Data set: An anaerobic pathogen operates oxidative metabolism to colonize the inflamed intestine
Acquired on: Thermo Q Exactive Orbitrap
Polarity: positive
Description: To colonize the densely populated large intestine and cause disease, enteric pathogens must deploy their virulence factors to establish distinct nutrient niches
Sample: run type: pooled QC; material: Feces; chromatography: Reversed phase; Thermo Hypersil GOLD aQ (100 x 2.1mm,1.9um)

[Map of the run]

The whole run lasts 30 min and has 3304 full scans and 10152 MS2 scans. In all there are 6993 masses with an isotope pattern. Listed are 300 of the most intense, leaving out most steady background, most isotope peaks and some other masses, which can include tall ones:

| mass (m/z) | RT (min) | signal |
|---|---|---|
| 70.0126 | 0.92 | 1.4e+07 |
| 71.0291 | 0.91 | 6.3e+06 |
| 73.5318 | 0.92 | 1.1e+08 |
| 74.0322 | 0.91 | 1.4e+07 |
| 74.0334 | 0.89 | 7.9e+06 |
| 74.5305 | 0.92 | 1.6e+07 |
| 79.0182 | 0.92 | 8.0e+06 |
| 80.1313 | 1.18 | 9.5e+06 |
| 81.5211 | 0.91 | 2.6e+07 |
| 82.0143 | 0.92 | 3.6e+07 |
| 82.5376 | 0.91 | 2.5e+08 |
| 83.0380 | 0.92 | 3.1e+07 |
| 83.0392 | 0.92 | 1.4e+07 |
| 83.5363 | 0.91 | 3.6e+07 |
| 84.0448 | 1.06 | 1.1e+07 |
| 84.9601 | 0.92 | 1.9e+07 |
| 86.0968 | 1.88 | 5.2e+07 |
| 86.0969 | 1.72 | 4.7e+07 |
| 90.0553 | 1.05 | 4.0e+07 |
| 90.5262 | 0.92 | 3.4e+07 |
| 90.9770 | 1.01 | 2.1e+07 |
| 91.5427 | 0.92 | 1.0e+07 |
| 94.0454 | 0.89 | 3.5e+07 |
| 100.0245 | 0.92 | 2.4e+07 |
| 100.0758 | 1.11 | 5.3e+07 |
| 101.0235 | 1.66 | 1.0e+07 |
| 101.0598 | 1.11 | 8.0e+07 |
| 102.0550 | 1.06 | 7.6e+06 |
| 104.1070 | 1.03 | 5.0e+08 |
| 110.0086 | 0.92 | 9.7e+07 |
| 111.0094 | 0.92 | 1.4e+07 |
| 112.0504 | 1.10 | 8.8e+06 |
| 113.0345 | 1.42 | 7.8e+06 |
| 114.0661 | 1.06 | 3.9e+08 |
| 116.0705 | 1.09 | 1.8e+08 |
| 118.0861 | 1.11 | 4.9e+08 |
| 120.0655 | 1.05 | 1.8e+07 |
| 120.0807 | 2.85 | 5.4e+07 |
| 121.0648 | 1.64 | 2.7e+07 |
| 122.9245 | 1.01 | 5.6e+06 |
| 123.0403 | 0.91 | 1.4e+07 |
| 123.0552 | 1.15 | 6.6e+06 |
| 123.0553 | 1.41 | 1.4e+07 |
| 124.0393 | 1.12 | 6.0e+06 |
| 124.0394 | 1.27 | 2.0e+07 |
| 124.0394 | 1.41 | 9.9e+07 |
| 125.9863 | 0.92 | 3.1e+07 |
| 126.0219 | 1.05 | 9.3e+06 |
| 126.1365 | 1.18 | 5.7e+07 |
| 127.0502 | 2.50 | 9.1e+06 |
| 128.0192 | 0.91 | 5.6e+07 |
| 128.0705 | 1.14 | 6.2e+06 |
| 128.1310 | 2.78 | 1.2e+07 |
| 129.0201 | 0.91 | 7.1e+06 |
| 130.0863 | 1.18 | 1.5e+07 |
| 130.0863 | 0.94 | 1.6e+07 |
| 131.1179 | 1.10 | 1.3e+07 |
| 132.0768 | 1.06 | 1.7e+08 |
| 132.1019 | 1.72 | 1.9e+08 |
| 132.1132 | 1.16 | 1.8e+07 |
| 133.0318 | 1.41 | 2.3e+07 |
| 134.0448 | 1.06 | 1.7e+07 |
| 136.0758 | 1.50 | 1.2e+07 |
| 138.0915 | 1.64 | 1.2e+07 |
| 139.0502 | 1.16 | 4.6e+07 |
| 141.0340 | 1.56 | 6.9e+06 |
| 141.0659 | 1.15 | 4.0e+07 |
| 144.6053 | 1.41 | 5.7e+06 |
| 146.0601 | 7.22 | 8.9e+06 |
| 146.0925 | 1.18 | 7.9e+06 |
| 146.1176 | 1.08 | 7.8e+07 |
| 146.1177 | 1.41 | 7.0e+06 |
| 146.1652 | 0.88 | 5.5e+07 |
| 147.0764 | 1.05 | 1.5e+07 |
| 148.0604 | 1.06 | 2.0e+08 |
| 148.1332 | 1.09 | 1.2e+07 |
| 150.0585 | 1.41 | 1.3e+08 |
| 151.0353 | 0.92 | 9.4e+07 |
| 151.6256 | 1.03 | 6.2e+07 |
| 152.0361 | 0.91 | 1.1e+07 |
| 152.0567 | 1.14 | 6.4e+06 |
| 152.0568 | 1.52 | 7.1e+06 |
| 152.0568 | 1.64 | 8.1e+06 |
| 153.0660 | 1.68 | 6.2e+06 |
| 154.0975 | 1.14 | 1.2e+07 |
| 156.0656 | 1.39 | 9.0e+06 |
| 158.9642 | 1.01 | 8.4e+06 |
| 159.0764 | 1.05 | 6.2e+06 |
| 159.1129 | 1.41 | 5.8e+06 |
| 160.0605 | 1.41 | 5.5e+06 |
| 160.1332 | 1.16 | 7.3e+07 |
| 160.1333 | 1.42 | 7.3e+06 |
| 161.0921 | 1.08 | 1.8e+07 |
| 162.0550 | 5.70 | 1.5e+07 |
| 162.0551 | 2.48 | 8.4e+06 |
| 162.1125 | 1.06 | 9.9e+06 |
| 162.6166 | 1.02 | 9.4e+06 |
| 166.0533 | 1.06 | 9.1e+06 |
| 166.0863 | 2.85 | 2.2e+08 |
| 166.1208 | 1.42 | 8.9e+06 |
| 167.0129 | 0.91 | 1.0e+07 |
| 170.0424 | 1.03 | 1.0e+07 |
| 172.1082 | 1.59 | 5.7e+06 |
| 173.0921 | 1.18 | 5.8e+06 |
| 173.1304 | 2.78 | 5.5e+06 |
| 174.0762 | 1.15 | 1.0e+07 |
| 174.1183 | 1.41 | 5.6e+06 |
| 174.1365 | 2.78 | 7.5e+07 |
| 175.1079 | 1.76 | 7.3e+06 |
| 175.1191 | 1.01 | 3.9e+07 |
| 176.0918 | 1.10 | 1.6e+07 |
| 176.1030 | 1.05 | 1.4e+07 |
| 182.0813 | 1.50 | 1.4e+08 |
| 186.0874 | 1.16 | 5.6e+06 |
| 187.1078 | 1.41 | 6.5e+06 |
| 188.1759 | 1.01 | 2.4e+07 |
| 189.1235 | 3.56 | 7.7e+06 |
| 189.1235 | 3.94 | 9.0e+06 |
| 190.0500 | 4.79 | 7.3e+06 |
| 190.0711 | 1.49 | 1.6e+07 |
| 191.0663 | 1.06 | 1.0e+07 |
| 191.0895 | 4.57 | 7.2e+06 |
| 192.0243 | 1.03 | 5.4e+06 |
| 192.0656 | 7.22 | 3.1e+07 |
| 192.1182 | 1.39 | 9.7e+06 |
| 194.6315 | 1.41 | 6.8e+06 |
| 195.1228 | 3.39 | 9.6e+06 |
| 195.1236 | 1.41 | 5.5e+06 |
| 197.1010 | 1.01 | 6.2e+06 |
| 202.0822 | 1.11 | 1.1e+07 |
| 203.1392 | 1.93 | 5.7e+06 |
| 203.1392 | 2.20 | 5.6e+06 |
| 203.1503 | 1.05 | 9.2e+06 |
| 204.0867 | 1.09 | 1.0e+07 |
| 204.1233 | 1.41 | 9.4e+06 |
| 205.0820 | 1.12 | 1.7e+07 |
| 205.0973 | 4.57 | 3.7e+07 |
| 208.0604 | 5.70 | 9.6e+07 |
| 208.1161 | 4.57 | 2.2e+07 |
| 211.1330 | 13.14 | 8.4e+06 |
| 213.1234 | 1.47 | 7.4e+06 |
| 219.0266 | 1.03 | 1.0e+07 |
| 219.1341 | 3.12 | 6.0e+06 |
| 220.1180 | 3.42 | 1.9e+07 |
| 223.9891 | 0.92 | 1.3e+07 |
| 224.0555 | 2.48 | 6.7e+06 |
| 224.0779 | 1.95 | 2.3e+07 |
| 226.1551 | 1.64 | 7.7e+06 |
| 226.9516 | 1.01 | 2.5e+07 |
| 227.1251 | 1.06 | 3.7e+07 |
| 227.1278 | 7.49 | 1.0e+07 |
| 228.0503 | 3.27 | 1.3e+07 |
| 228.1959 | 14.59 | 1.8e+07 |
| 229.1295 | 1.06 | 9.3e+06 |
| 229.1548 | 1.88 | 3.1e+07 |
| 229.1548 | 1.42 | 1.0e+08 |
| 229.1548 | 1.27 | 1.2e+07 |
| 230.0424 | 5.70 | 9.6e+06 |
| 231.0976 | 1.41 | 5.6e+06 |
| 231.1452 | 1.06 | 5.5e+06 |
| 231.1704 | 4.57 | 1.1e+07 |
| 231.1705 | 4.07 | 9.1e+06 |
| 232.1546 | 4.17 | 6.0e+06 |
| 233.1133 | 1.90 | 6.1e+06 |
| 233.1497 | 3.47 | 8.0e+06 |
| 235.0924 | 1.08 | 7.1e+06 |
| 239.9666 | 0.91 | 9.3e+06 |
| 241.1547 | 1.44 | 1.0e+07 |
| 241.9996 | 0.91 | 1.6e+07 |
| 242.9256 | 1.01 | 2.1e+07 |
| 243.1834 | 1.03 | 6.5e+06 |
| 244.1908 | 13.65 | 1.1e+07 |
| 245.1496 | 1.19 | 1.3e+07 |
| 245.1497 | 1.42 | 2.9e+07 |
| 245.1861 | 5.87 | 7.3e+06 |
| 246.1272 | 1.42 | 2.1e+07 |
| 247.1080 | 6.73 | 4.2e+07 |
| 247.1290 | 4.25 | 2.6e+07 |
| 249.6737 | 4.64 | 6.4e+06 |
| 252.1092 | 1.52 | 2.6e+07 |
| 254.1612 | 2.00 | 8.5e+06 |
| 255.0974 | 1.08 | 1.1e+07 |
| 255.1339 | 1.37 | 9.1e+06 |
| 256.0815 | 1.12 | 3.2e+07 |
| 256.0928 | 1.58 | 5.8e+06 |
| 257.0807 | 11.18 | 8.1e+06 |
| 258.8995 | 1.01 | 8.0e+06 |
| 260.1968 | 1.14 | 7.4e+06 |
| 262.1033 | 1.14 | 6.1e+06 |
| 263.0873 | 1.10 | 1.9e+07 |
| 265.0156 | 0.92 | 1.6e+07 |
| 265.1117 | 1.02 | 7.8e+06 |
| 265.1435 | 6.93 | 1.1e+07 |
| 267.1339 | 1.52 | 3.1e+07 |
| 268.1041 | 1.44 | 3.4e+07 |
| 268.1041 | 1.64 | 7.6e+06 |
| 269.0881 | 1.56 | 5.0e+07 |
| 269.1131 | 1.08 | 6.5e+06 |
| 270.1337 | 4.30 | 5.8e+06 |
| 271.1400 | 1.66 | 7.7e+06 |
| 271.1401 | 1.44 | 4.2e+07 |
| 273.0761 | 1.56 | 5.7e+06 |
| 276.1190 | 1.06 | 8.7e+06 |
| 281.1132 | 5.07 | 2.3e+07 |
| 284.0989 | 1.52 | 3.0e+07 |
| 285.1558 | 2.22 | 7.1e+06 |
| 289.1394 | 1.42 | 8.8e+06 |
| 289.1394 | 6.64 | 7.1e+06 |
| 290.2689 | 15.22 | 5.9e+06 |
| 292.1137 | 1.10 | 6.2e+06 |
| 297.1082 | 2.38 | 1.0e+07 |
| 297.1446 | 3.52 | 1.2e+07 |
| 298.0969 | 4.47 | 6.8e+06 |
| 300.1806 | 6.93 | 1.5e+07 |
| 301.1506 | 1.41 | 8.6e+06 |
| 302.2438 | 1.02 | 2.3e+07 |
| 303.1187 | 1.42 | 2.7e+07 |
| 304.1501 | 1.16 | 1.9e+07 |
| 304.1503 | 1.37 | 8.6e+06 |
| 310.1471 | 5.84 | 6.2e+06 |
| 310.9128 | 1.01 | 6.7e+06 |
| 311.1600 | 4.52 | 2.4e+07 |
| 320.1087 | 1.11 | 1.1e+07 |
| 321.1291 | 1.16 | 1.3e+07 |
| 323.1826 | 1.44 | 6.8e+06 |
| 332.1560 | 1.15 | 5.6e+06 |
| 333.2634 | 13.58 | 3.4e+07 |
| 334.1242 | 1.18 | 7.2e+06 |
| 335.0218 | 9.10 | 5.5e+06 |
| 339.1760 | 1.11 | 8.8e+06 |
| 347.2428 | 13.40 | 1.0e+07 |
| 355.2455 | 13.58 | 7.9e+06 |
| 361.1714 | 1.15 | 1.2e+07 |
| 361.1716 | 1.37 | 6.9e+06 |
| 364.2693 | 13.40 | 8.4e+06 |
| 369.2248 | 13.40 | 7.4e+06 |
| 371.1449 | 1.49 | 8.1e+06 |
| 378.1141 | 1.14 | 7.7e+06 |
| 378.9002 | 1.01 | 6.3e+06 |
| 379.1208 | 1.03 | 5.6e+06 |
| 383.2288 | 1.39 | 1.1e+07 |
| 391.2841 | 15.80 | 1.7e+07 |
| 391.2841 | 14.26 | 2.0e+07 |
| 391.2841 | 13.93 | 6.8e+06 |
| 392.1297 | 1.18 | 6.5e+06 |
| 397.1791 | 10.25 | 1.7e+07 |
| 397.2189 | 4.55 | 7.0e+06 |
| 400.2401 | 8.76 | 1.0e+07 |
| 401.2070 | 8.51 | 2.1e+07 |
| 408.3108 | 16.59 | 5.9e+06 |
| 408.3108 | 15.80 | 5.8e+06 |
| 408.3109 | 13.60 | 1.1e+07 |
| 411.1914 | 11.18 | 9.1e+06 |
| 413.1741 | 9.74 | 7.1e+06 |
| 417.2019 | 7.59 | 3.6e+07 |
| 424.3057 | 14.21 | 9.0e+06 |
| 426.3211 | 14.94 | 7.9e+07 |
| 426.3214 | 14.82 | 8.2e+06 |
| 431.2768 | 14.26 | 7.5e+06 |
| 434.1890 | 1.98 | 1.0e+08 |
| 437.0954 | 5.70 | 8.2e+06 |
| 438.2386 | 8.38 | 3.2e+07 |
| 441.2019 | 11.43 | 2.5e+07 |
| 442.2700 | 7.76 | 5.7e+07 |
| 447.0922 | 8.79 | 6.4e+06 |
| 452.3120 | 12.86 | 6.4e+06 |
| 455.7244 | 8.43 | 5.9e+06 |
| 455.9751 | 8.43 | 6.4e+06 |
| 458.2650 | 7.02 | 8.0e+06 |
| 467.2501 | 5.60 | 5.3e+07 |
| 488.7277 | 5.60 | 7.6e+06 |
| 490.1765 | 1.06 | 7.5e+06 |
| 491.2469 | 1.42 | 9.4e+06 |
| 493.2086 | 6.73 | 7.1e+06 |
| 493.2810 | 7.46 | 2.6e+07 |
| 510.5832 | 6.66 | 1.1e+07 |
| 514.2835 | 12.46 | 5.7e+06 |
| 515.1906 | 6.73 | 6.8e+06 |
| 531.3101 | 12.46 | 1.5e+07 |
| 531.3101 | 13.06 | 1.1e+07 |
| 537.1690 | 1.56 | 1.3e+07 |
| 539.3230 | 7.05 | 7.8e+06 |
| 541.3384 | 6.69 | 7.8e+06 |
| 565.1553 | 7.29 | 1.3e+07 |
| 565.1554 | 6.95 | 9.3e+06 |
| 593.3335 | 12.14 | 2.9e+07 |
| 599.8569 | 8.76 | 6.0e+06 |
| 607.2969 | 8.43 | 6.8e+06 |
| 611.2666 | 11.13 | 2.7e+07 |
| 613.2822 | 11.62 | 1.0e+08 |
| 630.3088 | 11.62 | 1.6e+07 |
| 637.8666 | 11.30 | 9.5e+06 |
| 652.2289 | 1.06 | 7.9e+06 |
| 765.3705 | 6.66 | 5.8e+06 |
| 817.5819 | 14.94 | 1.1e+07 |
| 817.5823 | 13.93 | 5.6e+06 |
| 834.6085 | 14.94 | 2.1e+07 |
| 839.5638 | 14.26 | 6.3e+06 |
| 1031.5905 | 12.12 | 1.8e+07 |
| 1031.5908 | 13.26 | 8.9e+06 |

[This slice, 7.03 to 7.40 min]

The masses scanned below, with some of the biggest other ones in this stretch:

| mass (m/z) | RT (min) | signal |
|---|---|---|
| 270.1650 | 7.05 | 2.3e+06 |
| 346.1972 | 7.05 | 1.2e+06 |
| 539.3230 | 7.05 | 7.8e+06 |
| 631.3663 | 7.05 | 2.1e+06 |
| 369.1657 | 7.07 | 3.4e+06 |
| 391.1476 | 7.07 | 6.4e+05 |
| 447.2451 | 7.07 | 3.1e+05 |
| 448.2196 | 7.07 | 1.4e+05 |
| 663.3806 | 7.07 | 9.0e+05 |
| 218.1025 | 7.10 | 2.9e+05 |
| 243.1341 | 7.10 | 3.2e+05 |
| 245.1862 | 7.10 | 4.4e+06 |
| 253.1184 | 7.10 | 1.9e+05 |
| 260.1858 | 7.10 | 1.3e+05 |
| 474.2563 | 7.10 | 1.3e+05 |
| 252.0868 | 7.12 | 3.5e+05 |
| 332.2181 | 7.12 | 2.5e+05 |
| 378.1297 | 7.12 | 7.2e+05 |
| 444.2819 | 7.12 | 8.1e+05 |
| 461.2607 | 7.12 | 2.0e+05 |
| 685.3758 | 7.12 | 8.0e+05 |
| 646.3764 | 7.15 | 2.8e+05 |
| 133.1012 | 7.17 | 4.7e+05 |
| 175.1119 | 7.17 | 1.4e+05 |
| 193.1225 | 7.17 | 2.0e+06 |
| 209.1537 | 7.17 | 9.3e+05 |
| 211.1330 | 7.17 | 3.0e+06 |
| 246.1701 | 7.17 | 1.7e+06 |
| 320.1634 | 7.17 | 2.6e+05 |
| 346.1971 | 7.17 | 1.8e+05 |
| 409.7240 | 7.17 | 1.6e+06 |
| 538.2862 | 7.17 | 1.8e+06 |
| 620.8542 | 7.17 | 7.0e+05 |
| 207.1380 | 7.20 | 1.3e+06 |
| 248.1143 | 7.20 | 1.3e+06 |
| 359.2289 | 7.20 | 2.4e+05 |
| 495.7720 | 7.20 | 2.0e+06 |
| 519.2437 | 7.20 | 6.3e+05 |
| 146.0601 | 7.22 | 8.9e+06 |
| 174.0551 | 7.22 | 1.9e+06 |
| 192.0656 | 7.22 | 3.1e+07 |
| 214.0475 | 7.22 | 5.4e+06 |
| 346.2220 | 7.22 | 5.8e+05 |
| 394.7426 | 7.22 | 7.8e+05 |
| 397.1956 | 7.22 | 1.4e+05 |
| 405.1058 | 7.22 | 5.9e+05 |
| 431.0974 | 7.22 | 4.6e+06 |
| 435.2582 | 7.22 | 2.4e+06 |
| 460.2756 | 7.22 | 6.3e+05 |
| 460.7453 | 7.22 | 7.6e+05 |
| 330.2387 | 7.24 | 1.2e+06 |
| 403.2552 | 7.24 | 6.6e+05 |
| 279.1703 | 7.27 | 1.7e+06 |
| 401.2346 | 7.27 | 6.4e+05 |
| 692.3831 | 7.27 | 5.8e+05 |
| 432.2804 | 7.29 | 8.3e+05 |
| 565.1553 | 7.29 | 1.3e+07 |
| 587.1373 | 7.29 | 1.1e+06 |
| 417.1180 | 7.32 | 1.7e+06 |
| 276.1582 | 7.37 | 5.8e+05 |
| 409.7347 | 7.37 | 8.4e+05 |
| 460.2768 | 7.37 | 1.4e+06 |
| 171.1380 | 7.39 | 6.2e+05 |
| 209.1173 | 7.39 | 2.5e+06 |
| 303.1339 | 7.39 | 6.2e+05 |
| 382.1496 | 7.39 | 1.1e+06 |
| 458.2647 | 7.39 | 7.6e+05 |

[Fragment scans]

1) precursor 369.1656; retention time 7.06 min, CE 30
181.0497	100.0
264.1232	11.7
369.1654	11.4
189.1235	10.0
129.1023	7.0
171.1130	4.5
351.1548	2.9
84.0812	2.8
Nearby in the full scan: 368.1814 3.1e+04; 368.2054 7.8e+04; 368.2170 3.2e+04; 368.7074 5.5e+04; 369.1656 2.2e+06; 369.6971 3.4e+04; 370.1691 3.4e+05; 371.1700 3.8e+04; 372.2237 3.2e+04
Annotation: C17H25N2O7+; most likely C17H24N2O7 as [M+H]+. No structure assigned. Estimated probability 0.99.
Peak formulas, by exact mass:
m/z 129.1023 C6H13N2O+
m/z 171.1130 C8H15N2O2+
m/z 181.0497 C9H9O4+
m/z 189.1235 C8H17N2O3+
m/z 264.1232 C14H18NO4+
m/z 369.1654 C17H25N2O7+ precursor
Possible structures for C17H24N2O7 [M+H]+ (probability):
COc1cc(C(=O)NCCCCC(NC(C)=O)C(=O)O)cc(OC)c1O (in silico): 0.21
none of these: 0.79

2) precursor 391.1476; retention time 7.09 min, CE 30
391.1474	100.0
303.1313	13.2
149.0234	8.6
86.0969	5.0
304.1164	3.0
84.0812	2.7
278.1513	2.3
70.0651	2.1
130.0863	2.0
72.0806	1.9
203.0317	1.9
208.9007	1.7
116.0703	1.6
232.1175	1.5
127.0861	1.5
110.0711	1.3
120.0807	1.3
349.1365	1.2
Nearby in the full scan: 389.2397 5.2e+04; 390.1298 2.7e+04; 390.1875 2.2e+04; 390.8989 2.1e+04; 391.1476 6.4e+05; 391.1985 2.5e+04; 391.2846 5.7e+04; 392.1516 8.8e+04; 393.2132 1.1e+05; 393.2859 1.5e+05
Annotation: Comes out with scan 1, and together they fit one molecule, C17H24N2O7, as [M+H]+ there and [M+Na]+ here. That would make the ion C17H24N2NaO7+.
Peak formulas, by exact mass:
m/z 70.0651 C4H8N+
m/z 72.0806 C4H10N+
m/z 84.0812 C5H10N+
m/z 86.0969 C5H12N+
m/z 116.0703 C5H10NO2+
m/z 120.0807 C8H10N+
m/z 127.0861 C6H11N2O+
m/z 130.0863 C6H12NO2+
m/z 149.0234 C8H5O3+
m/z 203.0317 C9H8NaO4+
m/z 232.1175 C10H18NO5+
m/z 278.1513 C16H22O4+•
m/z 303.1313 C14H20N2NaO4+ (loss of C3H4O3)
m/z 304.1164 C14H19NNaO5+ (loss of C3H5NO2)
m/z 349.1365 C15H22N2NaO6+ (loss of C2H2O)
m/z 391.1474 C17H24N2NaO7+ precursor

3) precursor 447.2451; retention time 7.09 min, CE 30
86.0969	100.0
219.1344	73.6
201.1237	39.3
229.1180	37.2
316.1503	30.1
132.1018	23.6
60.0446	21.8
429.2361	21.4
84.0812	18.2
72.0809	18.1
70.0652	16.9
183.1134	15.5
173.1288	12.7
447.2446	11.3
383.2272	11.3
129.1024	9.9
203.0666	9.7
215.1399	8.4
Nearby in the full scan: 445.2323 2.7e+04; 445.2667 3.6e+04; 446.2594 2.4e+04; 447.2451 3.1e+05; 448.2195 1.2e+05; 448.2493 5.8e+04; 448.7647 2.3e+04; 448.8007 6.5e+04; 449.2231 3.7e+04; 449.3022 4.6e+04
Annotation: C19H35N4O8+; most likely C19H34N4O8 as [M+H]+. No structure assigned. Estimated probability 0.92. Likely class: Polypeptides.
Peak formulas, by exact mass:
m/z 60.0446 C2H6NO+
m/z 70.0652 C4H8N+
m/z 72.0809 C4H10N+
m/z 84.0812 C5H10N+
m/z 86.0969 C5H12N+
m/z 129.1024 C6H13N2O+
m/z 132.1018 C6H14NO2+
m/z 173.1288 C8H17N2O2+
m/z 183.1134 C9H15N2O2+
m/z 201.1237 C9H17N2O3+
m/z 203.0666 C7H11N2O5+
m/z 215.1399 C10H19N2O3+
m/z 219.1344 C9H19N2O4+
m/z 229.1180 C10H17N2O4+
m/z 316.1503 C13H22N3O6+
m/z 429.2361 C19H33N4O7+ (loss of H2O)
m/z 447.2446 C19H35N4O8+ precursor
Possible structures for C19H34N4O8 [M+H]+ (probability):
CCC(C)C(NC(=O)C(CO)NC(=O)C(CC(=O)O)NC(=O)C(N)CC(C)C)C(=O)O (in silico): 0.08
CC(C)CC(N)C(=O)NC(CC(=O)O)C(=O)NC(CO)C(=O)NC(CC(C)C)C(=O)O (in silico): 0.04
none of these: 0.88

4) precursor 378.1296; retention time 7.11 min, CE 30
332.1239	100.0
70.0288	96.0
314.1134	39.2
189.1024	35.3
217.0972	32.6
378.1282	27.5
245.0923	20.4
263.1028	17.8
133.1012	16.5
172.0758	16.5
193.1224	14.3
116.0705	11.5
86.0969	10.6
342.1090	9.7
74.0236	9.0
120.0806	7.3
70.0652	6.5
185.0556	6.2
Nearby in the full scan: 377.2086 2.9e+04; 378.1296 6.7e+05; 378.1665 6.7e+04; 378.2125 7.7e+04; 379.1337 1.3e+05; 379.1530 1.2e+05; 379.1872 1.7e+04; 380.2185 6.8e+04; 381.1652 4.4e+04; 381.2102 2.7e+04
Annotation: C17H20N3O7+; most likely C17H19N3O7 as [M+H]+. No structure assigned. Estimated probability 0.76.
Peak formulas, by exact mass:
m/z 70.0288 C3H4NO+
m/z 70.0652 C4H8N+
m/z 74.0236 C2H4NO2+
m/z 86.0969 C5H12N+
m/z 116.0705 C5H10NO2+
m/z 120.0806 C8H10N+
m/z 133.1012 C10H13+
m/z 172.0758 C11H10NO+
m/z 185.0556 C7H9N2O4+
m/z 189.1024 C11H13N2O+
m/z 193.1224 C12H17O2+
m/z 217.0972 C12H13N2O2+
m/z 245.0923 C13H13N2O3+
m/z 263.1028 C13H15N2O4+
m/z 314.1134 C16H16N3O4+ (loss of CH2O2 + H2O)
m/z 332.1239 C16H18N3O5+ (loss of CH2O2)
m/z 342.1090 C17H16N3O5+ (loss of 2 H2O)
m/z 378.1282 C17H20N3O7+ precursor
Possible structures for C17H19N3O7 [M+H]+ (probability):
O=C(O)CC(NC(=O)CC1NC(=O)C(Cc2ccccc2)NC1=O)C(=O)O: 0.15
O=C(O)CC1NC(=O)C(CC(=O)O)NC(=O)C(Cc2ccccc2)NC1=O (in silico): 0.04
none of these: 0.81

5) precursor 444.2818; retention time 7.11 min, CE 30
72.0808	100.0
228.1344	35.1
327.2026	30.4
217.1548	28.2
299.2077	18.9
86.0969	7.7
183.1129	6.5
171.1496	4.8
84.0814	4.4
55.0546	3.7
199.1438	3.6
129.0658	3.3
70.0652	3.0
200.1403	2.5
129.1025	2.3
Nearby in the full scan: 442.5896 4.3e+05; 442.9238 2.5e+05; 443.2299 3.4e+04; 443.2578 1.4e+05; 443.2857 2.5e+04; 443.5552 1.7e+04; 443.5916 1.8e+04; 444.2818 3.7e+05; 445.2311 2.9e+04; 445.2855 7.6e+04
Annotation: C20H38N5O6+; most likely C20H37N5O6 as [M+H]+. No structure assigned. Estimated probability 0.97.
Peak formulas, by exact mass:
m/z 72.0808 C4H10N+
m/z 84.0814 C5H10N+
m/z 86.0969 C5H12N+
m/z 171.1496 C9H19N2O+
m/z 183.1129 C9H15N2O2+
m/z 217.1548 C10H21N2O3+
m/z 228.1344 C10H18N3O3+
m/z 299.2077 C14H27N4O3+
m/z 327.2026 C15H27N4O4+

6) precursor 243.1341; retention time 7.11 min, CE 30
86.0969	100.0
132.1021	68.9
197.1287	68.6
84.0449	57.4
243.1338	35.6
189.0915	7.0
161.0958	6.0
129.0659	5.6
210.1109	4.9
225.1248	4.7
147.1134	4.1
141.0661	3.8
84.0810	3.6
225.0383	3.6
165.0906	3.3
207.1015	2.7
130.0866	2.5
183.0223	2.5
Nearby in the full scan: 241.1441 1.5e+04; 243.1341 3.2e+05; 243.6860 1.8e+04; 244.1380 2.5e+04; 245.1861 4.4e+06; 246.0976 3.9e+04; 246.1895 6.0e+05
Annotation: Ion formula C11H19N2O4+; adduct and structure open. Estimated probability 1.00.
Peak formulas, by exact mass:
m/z 84.0449 C4H6NO+
m/z 86.0969 C5H12N+
m/z 129.0659 C5H9N2O2+
m/z 132.1021 C6H14NO2+
m/z 147.1134 C6H15N2O2+ (loss of C5H4O2)
m/z 197.1287 C10H17N2O2+ (loss of CH2O2)
m/z 243.1338 C11H19N2O4+ precursor

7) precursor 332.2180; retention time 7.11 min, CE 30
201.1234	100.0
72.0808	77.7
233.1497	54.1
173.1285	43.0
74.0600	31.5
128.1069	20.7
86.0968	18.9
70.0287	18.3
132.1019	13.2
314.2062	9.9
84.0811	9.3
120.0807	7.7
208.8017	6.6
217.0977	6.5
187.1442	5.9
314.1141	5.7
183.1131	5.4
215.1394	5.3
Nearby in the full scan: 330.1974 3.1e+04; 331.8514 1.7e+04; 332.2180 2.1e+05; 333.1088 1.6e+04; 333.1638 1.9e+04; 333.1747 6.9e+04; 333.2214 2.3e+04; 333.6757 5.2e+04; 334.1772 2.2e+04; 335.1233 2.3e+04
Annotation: C15H30N3O5+; most likely C15H29N3O5 as [M+H]+. No structure assigned. Estimated probability 0.97.
Peak formulas, by exact mass:
m/z 70.0287 C3H4NO+
m/z 72.0808 C4H10N+
m/z 74.0600 C3H8NO+
m/z 84.0811 C5H10N+
m/z 86.0968 C5H12N+
m/z 120.0807 C8H10N+
m/z 128.1069 C7H14NO+
m/z 132.1019 C6H14NO2+
m/z 173.1285 C8H17N2O2+
m/z 183.1131 C9H15N2O2+
m/z 187.1442 C9H19N2O2+
m/z 201.1234 C9H17N2O3+
m/z 215.1394 C10H19N2O3+
m/z 233.1497 C10H21N2O4+ (loss of C5H9NO)
Possible structures for C15H29N3O5 [M+H]+ (probability):
Val-Thr-Leu, CC(C)CC(NC(=O)C(NC(=O)C(N)C(C)C)C(C)O)C(=O)O: 0.16
Val-Thr-Ile, CCC(C)C(NC(=O)C(NC(=O)C(N)C(C)C)C(C)O)C(=O)O: 0.06
none of these: 0.78

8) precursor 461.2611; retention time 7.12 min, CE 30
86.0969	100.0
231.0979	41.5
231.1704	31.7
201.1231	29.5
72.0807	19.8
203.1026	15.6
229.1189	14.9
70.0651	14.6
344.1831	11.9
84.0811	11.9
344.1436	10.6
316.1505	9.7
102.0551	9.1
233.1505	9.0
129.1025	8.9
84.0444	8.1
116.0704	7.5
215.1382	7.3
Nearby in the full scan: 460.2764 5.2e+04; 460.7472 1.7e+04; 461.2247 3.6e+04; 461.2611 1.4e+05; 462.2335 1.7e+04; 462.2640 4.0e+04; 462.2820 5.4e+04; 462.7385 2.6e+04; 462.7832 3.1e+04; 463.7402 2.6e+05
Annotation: C20H37N4O8+; most likely C20H36N4O8 as [M+H]+. No structure assigned. Estimated probability 0.95.
Peak formulas, by exact mass:
m/z 70.0651 C4H8N+
m/z 72.0807 C4H10N+
m/z 84.0444 C4H6NO+
m/z 84.0811 C5H10N+
m/z 86.0969 C5H12N+
m/z 102.0551 C4H8NO2+
m/z 116.0704 C5H10NO2+
m/z 129.1025 C6H13N2O+
m/z 201.1231 C9H17N2O3+
m/z 203.1026 C8H15N2O4+
m/z 229.1189 C10H17N2O4+
m/z 231.0979 C9H15N2O5+
m/z 231.1704 C11H23N2O3+
m/z 233.1505 C10H21N2O4+
m/z 316.1505 C13H22N3O6+
m/z 344.1831 C17H28O7+•

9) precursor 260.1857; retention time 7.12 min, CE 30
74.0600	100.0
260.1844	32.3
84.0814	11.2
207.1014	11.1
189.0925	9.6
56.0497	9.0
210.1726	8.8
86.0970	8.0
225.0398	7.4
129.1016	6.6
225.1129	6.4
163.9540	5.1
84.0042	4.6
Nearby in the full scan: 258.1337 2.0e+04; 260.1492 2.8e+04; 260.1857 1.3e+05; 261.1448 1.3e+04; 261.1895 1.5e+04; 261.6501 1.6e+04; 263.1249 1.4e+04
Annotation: Ranked ion formulas (unconfirmed): C13H26NO4+ 0.79. Under C13H26NO4+: assigned ions: 86.0970 C5H12N+, 84.0814 C5H10N+, 74.0600 C3H8NO+, 56.0497 C3H6N+. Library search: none.

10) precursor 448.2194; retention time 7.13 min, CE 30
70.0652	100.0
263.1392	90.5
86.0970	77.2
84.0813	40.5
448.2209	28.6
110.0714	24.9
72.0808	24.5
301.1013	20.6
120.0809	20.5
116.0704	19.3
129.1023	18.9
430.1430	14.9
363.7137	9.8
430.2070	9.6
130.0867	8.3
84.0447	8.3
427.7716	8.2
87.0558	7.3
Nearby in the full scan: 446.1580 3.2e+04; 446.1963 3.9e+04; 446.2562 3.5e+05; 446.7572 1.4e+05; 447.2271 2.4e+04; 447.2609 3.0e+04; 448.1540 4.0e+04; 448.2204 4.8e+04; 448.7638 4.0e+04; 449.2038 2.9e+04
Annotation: C21H30N5O6+; most likely C21H29N5O6 as [M+H]+. No structure assigned. Estimated probability 0.95.
Peak formulas, by exact mass:
m/z 70.0652 C4H8N+
m/z 72.0808 C4H10N+
m/z 84.0447 C4H6NO+
m/z 84.0813 C5H10N+
m/z 86.0970 C5H12N+
m/z 87.0558 C3H7N2O+
m/z 110.0714 C5H8N3+
m/z 116.0704 C5H10NO2+
m/z 120.0809 C8H10N+
m/z 129.1023 C6H13N2O+
m/z 130.0867 C6H12NO2+
m/z 263.1392 C14H19N2O3+
m/z 301.1013 C10H15N5O6+•
m/z 448.2209 C21H30N5O6+ precursor
Possible structures for C21H29N5O6 [M+H]+ (probability):
CC(NC(=O)C(N)CC(N)=O)C(=O)N1CCCC1C(=O)NC(Cc1ccccc1)C(=O)O (in silico): 0.13
NCC(=O)NC(CCC(N)=O)C(=O)N1CCCC1C(=O)NC(Cc1ccccc1)C(=O)O: 0.10
none of these: 0.77

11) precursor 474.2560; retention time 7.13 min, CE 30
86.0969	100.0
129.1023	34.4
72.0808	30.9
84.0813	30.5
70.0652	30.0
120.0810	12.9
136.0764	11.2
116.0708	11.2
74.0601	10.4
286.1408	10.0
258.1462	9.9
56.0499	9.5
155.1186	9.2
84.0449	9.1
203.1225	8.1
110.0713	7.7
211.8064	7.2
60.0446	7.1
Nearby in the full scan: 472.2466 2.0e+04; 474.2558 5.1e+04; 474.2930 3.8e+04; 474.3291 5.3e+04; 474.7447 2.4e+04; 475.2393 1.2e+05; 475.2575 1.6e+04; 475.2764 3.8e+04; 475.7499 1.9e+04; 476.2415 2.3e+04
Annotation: C20H36N5O8+; most likely C20H35N5O8 as [M+H]+. No structure assigned. Estimated probability 0.73. The spectrum may be mixed.
Peak formulas, by exact mass:
m/z 56.0499 C3H6N+
m/z 60.0446 C2H6NO+
m/z 70.0652 C4H8N+
m/z 72.0808 C4H10N+
m/z 74.0601 C3H8NO+
m/z 84.0449 C4H6NO+
m/z 84.0813 C5H10N+
m/z 86.0969 C5H12N+
m/z 110.0713 C5H8N3+
m/z 116.0708 C5H10NO2+
m/z 120.0810 C8H10N+
m/z 129.1023 C6H13N2O+
m/z 136.0764 C8H10NO+
m/z 155.1186 C8H15N2O+
m/z 286.1408 C12H20N3O5+

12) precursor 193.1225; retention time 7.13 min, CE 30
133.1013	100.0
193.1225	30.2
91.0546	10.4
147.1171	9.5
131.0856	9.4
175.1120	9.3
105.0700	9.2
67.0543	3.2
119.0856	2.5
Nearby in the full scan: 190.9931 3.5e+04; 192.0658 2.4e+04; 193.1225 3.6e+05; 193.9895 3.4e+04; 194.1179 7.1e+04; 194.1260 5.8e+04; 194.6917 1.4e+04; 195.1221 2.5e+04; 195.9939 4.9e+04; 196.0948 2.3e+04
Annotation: Ion formula C12H17O2+; adduct and structure open. Estimated probability 1.00.
Peak formulas, by exact mass:
m/z 91.0546 C7H7+
m/z 105.0700 C8H9+ (loss of C4H8O2)
m/z 131.0856 C10H11+ (loss of C2H6O2)
m/z 133.1013 C10H13+ (loss of C2H4O2)
m/z 147.1171 C11H15+ (loss of CH2O2)
m/z 175.1120 C12H15O+ (loss of H2O)
m/z 193.1225 C12H17O2+ precursor

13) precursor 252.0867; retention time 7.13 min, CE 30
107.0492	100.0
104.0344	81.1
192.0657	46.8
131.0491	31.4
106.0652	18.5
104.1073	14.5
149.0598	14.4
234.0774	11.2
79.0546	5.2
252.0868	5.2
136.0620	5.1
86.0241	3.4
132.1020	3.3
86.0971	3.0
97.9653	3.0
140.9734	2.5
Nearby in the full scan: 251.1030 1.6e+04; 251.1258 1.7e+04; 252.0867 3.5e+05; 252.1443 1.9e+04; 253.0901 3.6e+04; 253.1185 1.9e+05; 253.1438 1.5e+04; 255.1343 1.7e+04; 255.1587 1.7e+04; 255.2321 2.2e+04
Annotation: C12H14NO5+; most likely C12H13NO5 as [M+H]+. No structure assigned. Estimated probability 0.99.
Peak formulas, by exact mass:
m/z 79.0546 C6H7+
m/z 104.0344 C3H6NO3+
m/z 106.0652 C7H8N+
m/z 107.0492 C7H7O+
m/z 131.0491 C9H7O+
m/z 149.0598 C9H9O2+
m/z 192.0657 C10H10NO3+ (loss of C2H4O2)
m/z 252.0868 C12H14NO5+ precursor
Possible structures for C12H13NO5 [M+H]+ (probability):
O=C(O)CC(=O)NC(CC(=O)O)c1ccccc1 (in silico): 0.21
none of these: 0.79

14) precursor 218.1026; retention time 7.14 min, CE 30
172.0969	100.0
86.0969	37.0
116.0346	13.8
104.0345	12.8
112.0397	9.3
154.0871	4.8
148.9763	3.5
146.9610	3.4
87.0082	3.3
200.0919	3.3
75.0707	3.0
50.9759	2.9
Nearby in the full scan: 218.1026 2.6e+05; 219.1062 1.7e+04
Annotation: C9H16NO5+; most likely C9H15NO5 as [M+H]+. No structure assigned. Estimated probability 0.99. Likely class: Carboxylic acids and derivatives.
Peak formulas, by exact mass:
m/z 86.0969 C5H12N+
m/z 104.0345 C3H6NO3+
m/z 112.0397 C5H6NO2+
m/z 116.0346 C4H6NO3+
m/z 154.0871 C8H12NO2+ (loss of CH2O2 + H2O)
m/z 172.0969 C8H14NO3+ (loss of CH2O2)
Possible structures for C9H15NO5 [M+H]+ (probability):
2-[(2-carboxyacetyl)amino]-4-methylpentanoic acid, CC(C)CC(NC(=O)CC(=O)O)C(=O)O (in silico): 0.20
none of these: 0.80

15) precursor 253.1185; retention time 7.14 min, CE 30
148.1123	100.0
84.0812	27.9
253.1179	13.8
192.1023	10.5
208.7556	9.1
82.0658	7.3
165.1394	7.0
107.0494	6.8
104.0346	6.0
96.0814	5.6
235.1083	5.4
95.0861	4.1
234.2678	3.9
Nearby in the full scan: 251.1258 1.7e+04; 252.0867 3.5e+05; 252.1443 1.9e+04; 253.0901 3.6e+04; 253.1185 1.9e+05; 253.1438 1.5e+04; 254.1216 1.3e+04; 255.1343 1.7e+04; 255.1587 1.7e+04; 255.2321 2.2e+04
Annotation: Best ion formula, uncertain: C12H17N2O4+. Estimated probability 0.89.
Peak formulas, by exact mass:
m/z 82.0658 C5H8N+
m/z 84.0812 C5H10N+
m/z 95.0861 C7H11+
m/z 96.0814 C6H10N+
m/z 104.0346 C3H6NO3+
m/z 107.0494 C7H7O+
m/z 148.1123 C10H14N+
m/z 165.1394 C10H17N2+ (loss of C2O4)
m/z 192.1023 C11H14NO2+ (loss of CH3NO2)
m/z 235.1083 C12H15N2O3+ (loss of H2O)
m/z 253.1179 C12H17N2O4+ precursor

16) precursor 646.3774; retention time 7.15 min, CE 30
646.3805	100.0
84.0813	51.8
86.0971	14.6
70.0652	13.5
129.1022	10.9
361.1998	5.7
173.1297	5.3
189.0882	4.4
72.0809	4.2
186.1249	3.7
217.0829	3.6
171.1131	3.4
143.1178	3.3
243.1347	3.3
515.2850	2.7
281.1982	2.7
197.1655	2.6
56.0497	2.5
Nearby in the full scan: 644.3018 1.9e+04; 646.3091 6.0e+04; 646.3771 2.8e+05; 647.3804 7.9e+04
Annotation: C28H52N7O10+; most likely C28H51N7O10 as [M+H]+. No structure assigned. Estimated probability 0.98.
Peak formulas, by exact mass:
m/z 56.0497 C3H6N+
m/z 70.0652 C4H8N+
m/z 72.0809 C4H10N+
m/z 84.0813 C5H10N+
m/z 86.0971 C5H12N+
m/z 129.1022 C6H13N2O+
m/z 143.1178 C7H15N2O+
m/z 171.1131 C8H15N2O2+
m/z 189.0882 C8H9N6+
m/z 197.1655 C11H21N2O+
m/z 281.1982 C14H25N4O2+
m/z 361.1998 C19H27N3O4+•
m/z 646.3805 C28H52N7O10+ precursor

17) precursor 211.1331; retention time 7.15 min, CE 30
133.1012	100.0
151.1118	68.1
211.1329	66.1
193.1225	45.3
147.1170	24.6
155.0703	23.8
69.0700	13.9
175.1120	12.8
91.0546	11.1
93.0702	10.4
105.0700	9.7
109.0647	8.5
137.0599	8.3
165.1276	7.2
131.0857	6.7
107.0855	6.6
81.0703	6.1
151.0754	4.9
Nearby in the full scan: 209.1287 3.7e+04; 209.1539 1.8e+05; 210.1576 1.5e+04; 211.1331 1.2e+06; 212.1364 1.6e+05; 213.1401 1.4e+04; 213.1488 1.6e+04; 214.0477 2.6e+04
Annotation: Neutral formula C12H18O3 ([M+H]+); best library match Jasmonic acid, SMILES CCC=CCC1C(=O)CCC1CC(=O)O. A positional isomer or stereoisomer could give the same spectrum.
Peak formulas, by exact mass:
m/z 69.0700 C5H9+ (*CC=CCC)
m/z 81.0703 C6H9+
m/z 91.0546 C7H7+
m/z 93.0702 C7H9+
m/z 105.0700 C8H9+
m/z 107.0855 C8H11+
m/z 109.0647 C7H9O+
m/z 131.0857 C10H11+
m/z 133.1012 C10H13+ (loss of C2H6O3)
m/z 137.0599 C8H9O2+ (loss of C4H10O)
m/z 147.1170 C11H15+ (loss of CH2O2 + H2O)
m/z 151.0754 C9H11O2+ (loss of C3H8O)
m/z 151.1118 C10H15O+ (*C1CCC(=O)C1CC=CCC)
m/z 155.0703 C8H11O3+ (*CC1C(=O)CCC1CC(=O)O)
m/z 165.1276 C11H17O+ (loss of CH2O2)
m/z 175.1120 C12H15O+ (loss of 2 H2O)
m/z 193.1225 C12H17O2+ (loss of H2O)
m/z 211.1329 C12H19O3+ precursor

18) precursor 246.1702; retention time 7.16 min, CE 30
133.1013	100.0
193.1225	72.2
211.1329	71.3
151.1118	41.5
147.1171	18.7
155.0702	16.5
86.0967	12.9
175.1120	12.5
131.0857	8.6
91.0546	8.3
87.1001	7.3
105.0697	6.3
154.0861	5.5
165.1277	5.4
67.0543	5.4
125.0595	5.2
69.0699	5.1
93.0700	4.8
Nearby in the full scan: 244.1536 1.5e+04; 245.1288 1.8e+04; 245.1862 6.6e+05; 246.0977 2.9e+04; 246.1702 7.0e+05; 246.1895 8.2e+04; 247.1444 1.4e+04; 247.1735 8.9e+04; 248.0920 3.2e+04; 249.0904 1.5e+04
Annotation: C12H24NO4+; most likely C12H20O4 as [M+NH4]+. No structure assigned. Estimated probability 0.95.
Peak formulas, by exact mass:
m/z 67.0543 C5H7+
m/z 69.0699 C5H9+
m/z 91.0546 C7H7+
m/z 93.0700 C7H9+
m/z 105.0697 C8H9+
m/z 125.0595 C7H9O2+
m/z 131.0857 C10H11+
m/z 133.1013 C10H13+
m/z 147.1171 C11H15+
m/z 151.1118 C10H15O+
m/z 165.1277 C11H17O+
m/z 175.1120 C12H15O+
m/z 193.1225 C12H17O2+ (loss of 2 H2O + NH3)
m/z 211.1329 C12H19O3+ (loss of H2O + NH3)

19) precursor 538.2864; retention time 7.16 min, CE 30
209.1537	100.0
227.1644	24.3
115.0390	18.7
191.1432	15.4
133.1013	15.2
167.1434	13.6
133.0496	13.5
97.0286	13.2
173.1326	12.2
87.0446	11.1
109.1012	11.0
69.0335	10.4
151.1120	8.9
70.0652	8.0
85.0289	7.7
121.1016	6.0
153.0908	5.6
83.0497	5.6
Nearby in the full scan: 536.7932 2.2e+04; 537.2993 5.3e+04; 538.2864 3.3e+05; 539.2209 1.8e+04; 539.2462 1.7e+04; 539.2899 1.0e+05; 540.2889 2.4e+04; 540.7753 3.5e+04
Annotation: Ion formula C24H44NO12+; adduct and structure open. Estimated probability 0.99.
Peak formulas, by exact mass:
m/z 69.0335 C4H5O+
m/z 83.0497 C5H7O+
m/z 85.0289 C4H5O2+
m/z 87.0446 C4H7O2+
m/z 97.0286 C5H5O2+
m/z 109.1012 C8H13+
m/z 115.0390 C5H7O3+
m/z 121.1016 C9H13+
m/z 133.0496 C5H9O4+
m/z 133.1013 C10H13+
m/z 151.1120 C10H15O+
m/z 153.0908 C9H13O2+
m/z 167.1434 C11H19O+
m/z 173.1326 C13H17+
m/z 191.1432 C13H19O+
m/z 209.1537 C13H21O2+
m/z 227.1644 C13H23O3+

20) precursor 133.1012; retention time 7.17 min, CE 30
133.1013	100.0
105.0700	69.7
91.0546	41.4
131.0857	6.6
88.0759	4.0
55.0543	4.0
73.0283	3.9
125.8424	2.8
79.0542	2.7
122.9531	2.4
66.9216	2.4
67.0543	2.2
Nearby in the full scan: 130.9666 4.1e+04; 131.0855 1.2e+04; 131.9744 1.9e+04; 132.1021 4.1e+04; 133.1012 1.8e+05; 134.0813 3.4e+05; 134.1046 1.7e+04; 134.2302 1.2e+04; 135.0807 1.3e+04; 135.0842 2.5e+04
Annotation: Comes out with scan 17, which has this ion among its fragments, so it may be a piece formed before the scan. From this scan alone: Ion formula C10H13+; adduct and structure open. May be an in-source fragment. Estimated probability 1.00.
Peak formulas, by exact mass:
m/z 55.0543 C4H7+ (loss of C6H6)
m/z 91.0546 C7H7+ (loss of C3H6)
m/z 105.0700 C8H9+ (loss of C2H4)
m/z 133.1013 C10H13+ precursor

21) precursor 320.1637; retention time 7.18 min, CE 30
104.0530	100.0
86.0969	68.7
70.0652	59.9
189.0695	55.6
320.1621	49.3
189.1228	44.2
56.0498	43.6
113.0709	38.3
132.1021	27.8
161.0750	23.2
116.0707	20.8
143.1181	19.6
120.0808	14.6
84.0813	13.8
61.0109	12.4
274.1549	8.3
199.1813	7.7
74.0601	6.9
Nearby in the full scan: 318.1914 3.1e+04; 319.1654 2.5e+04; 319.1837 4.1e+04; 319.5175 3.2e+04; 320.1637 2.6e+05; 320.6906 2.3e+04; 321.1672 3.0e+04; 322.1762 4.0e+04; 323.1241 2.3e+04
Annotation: C13H26N3O4S+; most likely C13H25N3O4S as [M+H]+. No structure assigned. Estimated probability 0.99.
Peak formulas, by exact mass:
m/z 56.0498 C3H6N+
m/z 61.0109 C2H5S+
m/z 70.0652 C4H8N+
m/z 74.0601 C3H8NO+
m/z 84.0813 C5H10N+
m/z 86.0969 C5H12N+
m/z 104.0530 C4H10NS+
m/z 113.0709 C5H9N2O+
m/z 116.0707 C5H10NO2+
m/z 120.0808 C8H10N+
m/z 132.1021 C6H14NO2+
m/z 143.1181 C7H15N2O+
m/z 161.0750 C6H13N2OS+
m/z 189.0695 C7H13N2O2S+
m/z 189.1228 C8H17N2O3+
m/z 199.1813 C11H23N2O+
m/z 320.1621 C13H26N3O4S+ precursor

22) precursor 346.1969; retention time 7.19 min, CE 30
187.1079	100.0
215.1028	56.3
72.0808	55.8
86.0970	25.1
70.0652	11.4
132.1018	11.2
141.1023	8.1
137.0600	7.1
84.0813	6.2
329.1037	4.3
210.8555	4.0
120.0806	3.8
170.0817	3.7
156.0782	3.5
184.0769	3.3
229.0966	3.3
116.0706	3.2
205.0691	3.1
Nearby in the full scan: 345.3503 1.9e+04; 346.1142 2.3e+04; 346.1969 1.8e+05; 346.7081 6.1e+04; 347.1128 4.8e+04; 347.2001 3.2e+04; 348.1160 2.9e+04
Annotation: C15H28N3O6+; most likely C15H27N3O6 as [M+H]+. No structure assigned. Estimated probability 0.94.
Peak formulas, by exact mass:
m/z 70.0652 C4H8N+
m/z 72.0808 C4H10N+
m/z 84.0813 C5H10N+
m/z 86.0970 C5H12N+
m/z 132.1018 C6H14NO2+
m/z 137.0600 C8H9O2+
m/z 141.1023 C7H13N2O+
m/z 187.1079 C8H15N2O3+
m/z 215.1028 C9H15N2O4+
Possible structures for C15H27N3O6 [M+H]+ (probability):
Val-Asp-Ile, CCC(C)C(NC(=O)C(CC(=O)O)NC(=O)C(N)C(C)C)C(=O)O: 0.09
Val-Asp-Leu, CC(C)CC(NC(=O)C(CC(=O)O)NC(=O)C(N)C(C)C)C(=O)O: 0.07
none of these: 0.84

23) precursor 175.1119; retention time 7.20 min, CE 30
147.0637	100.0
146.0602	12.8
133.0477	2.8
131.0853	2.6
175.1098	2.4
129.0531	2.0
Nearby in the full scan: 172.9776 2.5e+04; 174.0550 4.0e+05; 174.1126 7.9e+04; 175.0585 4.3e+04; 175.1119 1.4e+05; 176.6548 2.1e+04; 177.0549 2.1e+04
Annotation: Comes out with scan 17, which has this ion among its fragments, so it may be a piece broken off in the ion source. Going by this scan only: Ion formula C12H15O+; adduct and structure open. This ion alone may not settle the call. Some main peaks are unassigned, so the spectrum may be mixed.

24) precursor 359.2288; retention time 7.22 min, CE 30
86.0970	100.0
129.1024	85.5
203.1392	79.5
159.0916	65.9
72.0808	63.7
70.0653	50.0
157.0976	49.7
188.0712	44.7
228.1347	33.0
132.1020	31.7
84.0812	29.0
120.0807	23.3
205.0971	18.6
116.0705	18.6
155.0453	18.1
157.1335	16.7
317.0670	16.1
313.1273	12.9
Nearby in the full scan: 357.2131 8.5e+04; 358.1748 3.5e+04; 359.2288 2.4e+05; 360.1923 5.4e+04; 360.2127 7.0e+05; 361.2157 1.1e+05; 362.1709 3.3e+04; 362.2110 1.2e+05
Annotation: C16H31N4O5+; most likely C16H30N4O5 as [M+H]+. No structure assigned. Estimated probability 0.94. Likely class: Polypeptides.
Peak formulas, by exact mass:
m/z 70.0653 C4H8N+
m/z 72.0808 C4H10N+
m/z 84.0812 C5H10N+
m/z 86.0970 C5H12N+
m/z 116.0705 C5H10NO2+
m/z 120.0807 C8H10N+
m/z 129.1024 C6H13N2O+
m/z 132.1020 C6H14NO2+
m/z 155.0453 C6H7N2O3+
m/z 157.0976 C7H13N2O2+
m/z 157.1335 C8H17N2O+
m/z 159.0916 C10H11N2+
m/z 188.0712 C11H10NO2+
m/z 203.1392 C9H19N2O3+
m/z 228.1347 C10H18N3O3+
Possible structures for C16H30N4O5 [M+H]+ (probability):
CCC(C)C(NC(=O)C(C)NC(=O)C(NC(=O)CN)C(C)C)C(=O)O (in silico): 0.13
none of these: 0.87

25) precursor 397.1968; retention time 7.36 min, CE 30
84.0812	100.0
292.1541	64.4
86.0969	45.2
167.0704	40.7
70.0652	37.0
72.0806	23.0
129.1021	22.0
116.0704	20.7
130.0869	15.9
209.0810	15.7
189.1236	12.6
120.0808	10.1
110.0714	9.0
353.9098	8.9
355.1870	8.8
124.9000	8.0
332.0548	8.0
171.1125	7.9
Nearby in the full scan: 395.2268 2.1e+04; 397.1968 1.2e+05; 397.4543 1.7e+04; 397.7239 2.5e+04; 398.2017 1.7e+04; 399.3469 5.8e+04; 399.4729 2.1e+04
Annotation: Ranked ion formulas (unconfirmed): C19H29N2O7+ 0.75. If right, neutral C19H28N2O7, [M+H]+. Under C19H29N2O7+: fragments: 355.1870 C17H27N2O6+, 292.1541 C16H22NO4+, 209.0810 C11H13O4+, 189.1236 C8H17N2O3+, 171.1125 C8H15N2O2+, 167.0704 C9H11O3+, 130.0869 C6H12NO2+, 129.1021 C6H13N2O+, 120.0808 C8H10N+, 116.0704 C5H10NO2+, 86.0969 C5H12N+, 84.0812 C5H10N+, 72.0806 C4H10N+, 70.0652 C4H8N+. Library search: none.

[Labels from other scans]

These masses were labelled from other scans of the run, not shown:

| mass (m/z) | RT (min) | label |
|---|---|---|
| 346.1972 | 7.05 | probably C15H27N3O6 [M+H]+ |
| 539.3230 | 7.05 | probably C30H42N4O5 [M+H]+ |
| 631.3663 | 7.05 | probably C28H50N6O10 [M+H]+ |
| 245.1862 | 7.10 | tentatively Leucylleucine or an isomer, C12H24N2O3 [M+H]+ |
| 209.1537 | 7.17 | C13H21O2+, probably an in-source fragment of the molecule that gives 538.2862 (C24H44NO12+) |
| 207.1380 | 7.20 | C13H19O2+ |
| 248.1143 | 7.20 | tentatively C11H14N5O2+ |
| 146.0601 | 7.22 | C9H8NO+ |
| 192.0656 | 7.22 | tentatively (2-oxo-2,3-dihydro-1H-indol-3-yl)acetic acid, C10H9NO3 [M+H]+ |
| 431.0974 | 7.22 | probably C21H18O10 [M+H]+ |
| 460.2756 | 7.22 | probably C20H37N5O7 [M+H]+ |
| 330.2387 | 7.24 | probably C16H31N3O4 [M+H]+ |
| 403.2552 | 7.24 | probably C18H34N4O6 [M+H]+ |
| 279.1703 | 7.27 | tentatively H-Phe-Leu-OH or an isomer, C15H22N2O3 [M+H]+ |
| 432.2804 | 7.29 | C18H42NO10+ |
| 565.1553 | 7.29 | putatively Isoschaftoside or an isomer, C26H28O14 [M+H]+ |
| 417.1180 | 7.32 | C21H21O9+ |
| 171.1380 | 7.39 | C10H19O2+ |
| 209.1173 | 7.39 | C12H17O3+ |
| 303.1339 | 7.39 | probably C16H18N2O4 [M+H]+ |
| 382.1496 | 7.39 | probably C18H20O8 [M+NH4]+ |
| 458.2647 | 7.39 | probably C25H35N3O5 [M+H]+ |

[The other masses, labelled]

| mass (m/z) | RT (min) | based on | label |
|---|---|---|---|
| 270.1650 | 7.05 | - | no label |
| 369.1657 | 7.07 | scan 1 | probably C17H24N2O7 [M+H]+ |
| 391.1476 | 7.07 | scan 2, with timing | probably [M+Na]+ of the molecule that gives 369.1657 (C17H24N2O7) |
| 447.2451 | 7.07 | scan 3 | probably C19H34N4O8 [M+H]+ |
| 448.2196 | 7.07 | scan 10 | probably C21H29N5O6 [M+H]+ |
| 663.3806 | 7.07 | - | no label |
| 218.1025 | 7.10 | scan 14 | probably C9H15NO5 [M+H]+ |
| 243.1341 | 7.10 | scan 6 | C11H19N2O4+ |
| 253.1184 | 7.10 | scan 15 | tentatively C12H17N2O4+ |
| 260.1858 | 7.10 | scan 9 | no label |
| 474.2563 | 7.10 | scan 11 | probably C20H35N5O8 [M+H]+ (the spectrum may be mixed) |
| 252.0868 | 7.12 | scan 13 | probably C12H13NO5 [M+H]+ |
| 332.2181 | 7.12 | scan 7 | probably C15H29N3O5 [M+H]+ |
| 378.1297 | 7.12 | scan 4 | probably C17H19N3O7 [M+H]+ |
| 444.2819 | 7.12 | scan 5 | probably C20H37N5O6 [M+H]+ |
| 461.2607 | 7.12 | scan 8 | probably C20H36N4O8 [M+H]+ |
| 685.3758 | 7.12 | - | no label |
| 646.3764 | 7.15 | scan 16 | probably C28H51N7O10 [M+H]+ |
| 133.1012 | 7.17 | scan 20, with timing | C10H13+, probably an in-source fragment of the molecule that gives 211.1330 (putatively Jasmonic acid) |
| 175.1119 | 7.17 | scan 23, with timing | C12H15O+, probably an in-source fragment of the molecule that gives 211.1330 (putatively Jasmonic acid) |
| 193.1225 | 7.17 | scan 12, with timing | probably [M+H-H2O]+ of the molecule that gives 211.1330 (putatively Jasmonic acid) |
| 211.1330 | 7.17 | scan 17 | putatively Jasmonic acid, C12H18O3 [M+H]+ |
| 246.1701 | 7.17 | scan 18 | probably C12H20O4 [M+NH4]+ |
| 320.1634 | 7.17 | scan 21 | probably C13H25N3O4S [M+H]+ |
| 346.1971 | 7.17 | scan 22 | probably C15H27N3O6 [M+H]+ |
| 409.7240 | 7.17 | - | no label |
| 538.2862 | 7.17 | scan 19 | C24H44NO12+ |
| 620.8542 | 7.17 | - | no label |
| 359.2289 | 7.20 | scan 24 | probably C16H30N4O5 [M+H]+ |
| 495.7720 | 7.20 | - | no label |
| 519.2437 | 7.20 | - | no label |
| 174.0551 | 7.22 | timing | probably [M+H-H2O]+ of the molecule that gives 192.0656 (tentatively (2-oxo-2,3-dihydro-1H-indol-3-yl)acetic acid) |
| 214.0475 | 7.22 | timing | probably [M+Na]+ of the molecule that gives 192.0656 (tentatively (2-oxo-2,3-dihydro-1H-indol-3-yl)acetic acid) |
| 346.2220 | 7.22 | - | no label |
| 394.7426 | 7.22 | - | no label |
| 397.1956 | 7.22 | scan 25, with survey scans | probably an isotope peak of 396.1915 |
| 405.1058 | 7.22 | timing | probably [2M+Na]+ of the molecule that gives 192.0656 (tentatively (2-oxo-2,3-dihydro-1H-indol-3-yl)acetic acid) |
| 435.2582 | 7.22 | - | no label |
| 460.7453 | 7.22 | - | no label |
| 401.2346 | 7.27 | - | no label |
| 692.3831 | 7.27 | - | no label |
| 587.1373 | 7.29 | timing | probably [M+Na]+ of the molecule that gives 565.1553 (putatively Isoschaftoside or an isomer) |
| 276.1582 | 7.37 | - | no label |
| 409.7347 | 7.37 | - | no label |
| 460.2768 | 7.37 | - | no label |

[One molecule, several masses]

- At 7.07 min, 2 masses probably come from one molecule, C17H24N2O7: 369.1657 [M+H]+ and 391.1476 [M+Na]+.
- At 7.17 min, 4 masses probably come from one molecule, putatively Jasmonic acid (C12H18O3): 211.1330 [M+H]+, 193.1225 [M+H-H2O]+, 133.1012 fragment and 175.1119 fragment.
- At 7.22 min, 4 masses probably come from one molecule, tentatively (2-oxo-2,3-dihydro-1H-indol-3-yl)acetic acid (C10H9NO3): 192.0656 [M+H]+, 214.0475 [M+Na]+, 174.0551 [M+H-H2O]+ and 405.1058 [2M+Na]+.
- At 7.29 min, 2 masses probably come from one molecule, putatively Isoschaftoside or an isomer (C26H28O14): 565.1553 [M+H]+ and 587.1373 [M+Na]+.